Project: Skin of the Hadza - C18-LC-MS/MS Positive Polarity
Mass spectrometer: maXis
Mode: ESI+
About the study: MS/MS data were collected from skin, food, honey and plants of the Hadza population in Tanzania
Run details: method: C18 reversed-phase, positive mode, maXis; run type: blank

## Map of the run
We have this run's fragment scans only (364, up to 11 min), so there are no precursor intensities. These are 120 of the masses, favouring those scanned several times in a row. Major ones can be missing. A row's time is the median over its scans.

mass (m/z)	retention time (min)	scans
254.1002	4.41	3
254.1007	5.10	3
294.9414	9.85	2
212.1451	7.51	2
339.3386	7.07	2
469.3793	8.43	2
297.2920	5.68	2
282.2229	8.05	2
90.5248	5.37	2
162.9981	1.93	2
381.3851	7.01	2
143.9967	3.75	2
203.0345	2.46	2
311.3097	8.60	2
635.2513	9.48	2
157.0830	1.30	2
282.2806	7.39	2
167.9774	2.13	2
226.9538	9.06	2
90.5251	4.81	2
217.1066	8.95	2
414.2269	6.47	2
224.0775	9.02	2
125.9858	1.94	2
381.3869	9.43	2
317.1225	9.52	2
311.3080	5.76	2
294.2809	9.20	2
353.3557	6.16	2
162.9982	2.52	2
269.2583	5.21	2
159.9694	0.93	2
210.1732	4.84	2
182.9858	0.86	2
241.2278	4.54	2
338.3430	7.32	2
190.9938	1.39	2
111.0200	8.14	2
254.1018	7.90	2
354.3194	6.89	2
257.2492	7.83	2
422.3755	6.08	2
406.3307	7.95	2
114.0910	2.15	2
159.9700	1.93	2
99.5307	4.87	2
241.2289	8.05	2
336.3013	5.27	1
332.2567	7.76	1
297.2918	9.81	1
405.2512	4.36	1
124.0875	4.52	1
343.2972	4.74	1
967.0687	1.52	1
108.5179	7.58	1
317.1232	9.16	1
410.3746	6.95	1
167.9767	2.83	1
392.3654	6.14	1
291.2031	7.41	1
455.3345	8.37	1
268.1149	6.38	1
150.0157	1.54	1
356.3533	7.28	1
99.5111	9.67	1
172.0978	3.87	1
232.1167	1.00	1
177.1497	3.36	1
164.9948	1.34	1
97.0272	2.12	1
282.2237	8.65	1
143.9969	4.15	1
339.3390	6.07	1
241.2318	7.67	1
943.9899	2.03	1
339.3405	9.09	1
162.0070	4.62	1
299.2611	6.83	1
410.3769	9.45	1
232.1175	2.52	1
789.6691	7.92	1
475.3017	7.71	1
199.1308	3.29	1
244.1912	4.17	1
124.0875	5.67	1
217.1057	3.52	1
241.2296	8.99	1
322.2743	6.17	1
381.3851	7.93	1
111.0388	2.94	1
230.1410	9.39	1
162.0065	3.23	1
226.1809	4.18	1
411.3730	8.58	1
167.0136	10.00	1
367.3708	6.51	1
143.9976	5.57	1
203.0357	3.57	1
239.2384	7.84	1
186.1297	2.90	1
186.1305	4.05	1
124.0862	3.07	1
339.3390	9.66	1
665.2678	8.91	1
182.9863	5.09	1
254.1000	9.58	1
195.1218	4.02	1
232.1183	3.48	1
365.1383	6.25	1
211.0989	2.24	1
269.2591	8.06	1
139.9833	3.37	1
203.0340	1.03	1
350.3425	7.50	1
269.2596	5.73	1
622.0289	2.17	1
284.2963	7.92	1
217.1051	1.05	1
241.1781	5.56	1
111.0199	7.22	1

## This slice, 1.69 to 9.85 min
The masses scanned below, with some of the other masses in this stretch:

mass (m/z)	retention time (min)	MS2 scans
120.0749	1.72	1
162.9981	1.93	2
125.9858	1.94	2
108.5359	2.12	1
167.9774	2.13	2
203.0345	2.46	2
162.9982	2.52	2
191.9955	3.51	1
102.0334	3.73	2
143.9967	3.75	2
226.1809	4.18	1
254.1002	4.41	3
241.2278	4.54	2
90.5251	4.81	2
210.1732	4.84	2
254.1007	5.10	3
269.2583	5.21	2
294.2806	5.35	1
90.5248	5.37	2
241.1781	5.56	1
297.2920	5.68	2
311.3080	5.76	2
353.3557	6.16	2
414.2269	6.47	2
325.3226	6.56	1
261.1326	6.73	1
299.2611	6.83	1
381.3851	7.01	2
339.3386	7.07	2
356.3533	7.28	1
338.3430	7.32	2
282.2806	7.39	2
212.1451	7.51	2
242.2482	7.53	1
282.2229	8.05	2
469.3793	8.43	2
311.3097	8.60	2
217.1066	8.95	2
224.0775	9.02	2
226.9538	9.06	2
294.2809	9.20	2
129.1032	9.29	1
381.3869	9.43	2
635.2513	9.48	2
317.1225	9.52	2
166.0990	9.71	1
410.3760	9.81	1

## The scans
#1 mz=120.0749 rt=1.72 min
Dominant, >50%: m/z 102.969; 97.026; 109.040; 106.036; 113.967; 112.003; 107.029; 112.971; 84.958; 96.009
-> Not annotated.

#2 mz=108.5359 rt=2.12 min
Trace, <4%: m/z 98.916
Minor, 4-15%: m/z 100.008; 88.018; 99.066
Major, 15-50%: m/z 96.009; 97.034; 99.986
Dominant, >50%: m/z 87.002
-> Unassigned.

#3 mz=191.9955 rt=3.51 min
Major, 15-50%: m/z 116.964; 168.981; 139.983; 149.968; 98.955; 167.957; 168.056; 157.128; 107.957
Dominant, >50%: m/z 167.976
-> Precursor loses C2H5NO2 to 116.964.

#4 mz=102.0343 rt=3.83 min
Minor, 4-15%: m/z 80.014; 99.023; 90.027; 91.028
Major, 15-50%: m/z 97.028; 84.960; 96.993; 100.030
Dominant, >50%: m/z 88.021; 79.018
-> Unassigned.

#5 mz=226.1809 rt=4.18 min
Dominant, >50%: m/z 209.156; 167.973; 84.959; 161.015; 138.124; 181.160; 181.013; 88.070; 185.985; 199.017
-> Ion formula C13H24NO2+; adduct and structure open. Some main peaks are unassigned, so the spectrum may be mixed.

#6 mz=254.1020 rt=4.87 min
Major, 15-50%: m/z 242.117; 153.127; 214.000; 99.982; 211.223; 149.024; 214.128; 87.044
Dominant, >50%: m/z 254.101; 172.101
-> Low-mass fragments fit 87.044 C4H7O2+.

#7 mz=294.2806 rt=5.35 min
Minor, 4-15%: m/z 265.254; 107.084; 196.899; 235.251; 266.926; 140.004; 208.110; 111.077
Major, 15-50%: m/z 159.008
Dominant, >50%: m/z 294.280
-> Ion formula probably C19H36NO+.

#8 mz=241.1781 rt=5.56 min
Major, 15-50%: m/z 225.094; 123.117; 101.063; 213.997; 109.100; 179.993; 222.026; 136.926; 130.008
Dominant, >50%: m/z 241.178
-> Unknown.

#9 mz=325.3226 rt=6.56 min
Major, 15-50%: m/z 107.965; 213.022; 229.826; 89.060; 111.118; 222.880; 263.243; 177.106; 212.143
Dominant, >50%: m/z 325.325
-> Low-mass fragments fit 111.118 C8H15+, 89.060 C4H9O2+. Commonly read as 89.060 (polyethylene glycol unit), though other structures fit.

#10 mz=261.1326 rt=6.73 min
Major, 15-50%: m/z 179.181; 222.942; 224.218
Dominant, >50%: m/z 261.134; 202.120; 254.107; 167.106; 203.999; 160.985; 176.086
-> Unknown.

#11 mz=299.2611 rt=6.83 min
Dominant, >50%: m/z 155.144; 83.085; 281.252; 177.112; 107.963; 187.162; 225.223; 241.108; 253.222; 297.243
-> Precursor loses H2O to 281.252. Low-mass fragments fit 155.144 C10H19O+, 83.085 C6H11+.

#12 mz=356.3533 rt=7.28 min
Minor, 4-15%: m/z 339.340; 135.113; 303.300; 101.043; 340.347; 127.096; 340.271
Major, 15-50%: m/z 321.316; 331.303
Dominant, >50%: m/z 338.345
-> Ion formula C22H46NO2+; adduct and structure open.
Peaks: 321.316: C22H41O+ (loss of H2O + NH3); 338.345: C22H44NO+ (loss of H2O)

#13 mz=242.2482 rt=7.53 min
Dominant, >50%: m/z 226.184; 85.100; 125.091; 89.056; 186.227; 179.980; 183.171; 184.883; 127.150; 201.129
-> Low-mass fragments fit 127.150 C9H19+, 85.100 C6H13+.

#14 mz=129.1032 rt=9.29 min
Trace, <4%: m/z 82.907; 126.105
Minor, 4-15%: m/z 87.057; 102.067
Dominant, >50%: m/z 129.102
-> C6H13N2O+; most likely C6H12N2O as [M+H]+. No structure assigned.
Peaks: 87.057: C3H7N2O+ (loss of C3H6); 129.102: C6H13N2O+ (precursor)

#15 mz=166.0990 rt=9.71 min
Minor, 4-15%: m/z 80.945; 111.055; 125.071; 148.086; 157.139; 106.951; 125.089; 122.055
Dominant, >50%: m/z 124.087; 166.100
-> C8H12N3O+; most likely C8H11N3O as [M+H]+. No structure assigned. Likely class: Organonitrogen compounds.
Candidates for C8H11N3O [M+H]+, with the chance of each: N-(4,6-dimethylpyrimidin-2-yl)acetamide, CC(=O)Nc1nc(C)cc(C)n1, p=5%; N-(2,5-dimethylpyrimidin-4-yl)acetamide, CC(=O)Nc1nc(C)ncc1C (in silico), p=5%; none of these, p=90%
Peaks: 111.055: C5H7N2O+ (loss of C3H5N); 124.087: C6H10N3+ (loss of C2H2O); 125.071: C6H9N2O+ (loss of C2H3N); 148.086: C8H10N3+ (loss of H2O); 166.100: C8H12N3O+ (precursor)

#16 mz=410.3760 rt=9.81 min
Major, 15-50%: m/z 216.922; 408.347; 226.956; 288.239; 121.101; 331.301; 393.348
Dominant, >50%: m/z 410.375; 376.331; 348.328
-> Precursor loses NH3 to 393.348.

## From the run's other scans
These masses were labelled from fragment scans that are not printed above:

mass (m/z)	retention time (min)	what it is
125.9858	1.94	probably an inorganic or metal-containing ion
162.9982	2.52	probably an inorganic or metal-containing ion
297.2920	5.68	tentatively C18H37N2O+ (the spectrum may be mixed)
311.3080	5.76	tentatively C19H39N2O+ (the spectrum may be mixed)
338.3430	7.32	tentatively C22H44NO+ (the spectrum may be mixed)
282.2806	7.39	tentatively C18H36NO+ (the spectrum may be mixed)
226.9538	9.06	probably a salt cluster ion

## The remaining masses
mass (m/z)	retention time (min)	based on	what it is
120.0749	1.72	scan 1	unassigned
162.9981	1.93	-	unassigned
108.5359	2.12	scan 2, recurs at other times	unassigned (perhaps background, or a peak's tail)
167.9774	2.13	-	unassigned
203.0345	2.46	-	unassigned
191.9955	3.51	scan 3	unassigned
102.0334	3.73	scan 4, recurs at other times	unassigned (perhaps background, or a peak's tail)
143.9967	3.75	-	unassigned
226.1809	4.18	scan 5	probably C13H24NO2+ (the spectrum may be mixed)
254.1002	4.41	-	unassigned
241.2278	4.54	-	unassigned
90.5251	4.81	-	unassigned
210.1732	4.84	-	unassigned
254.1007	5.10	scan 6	unassigned
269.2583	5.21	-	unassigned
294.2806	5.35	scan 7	tentatively C19H36NO+
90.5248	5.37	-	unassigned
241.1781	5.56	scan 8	unassigned
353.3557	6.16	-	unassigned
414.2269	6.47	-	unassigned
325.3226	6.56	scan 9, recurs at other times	unassigned (perhaps background, or a peak's tail)
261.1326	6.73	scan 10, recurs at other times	unassigned (perhaps background, or a peak's tail)
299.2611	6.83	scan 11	unassigned
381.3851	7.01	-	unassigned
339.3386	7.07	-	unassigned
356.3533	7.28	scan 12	C22H46NO2+
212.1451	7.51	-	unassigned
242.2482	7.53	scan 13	unassigned
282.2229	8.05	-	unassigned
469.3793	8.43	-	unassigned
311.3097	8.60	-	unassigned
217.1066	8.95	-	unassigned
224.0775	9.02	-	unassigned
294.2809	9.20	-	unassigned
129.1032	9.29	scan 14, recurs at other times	probably C6H12N2O [M+H]+ (perhaps background, or a peak's tail)
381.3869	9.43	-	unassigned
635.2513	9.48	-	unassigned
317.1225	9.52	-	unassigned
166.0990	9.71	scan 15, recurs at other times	probably C8H11N3O [M+H]+ (perhaps background, or a peak's tail)
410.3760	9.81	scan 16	unassigned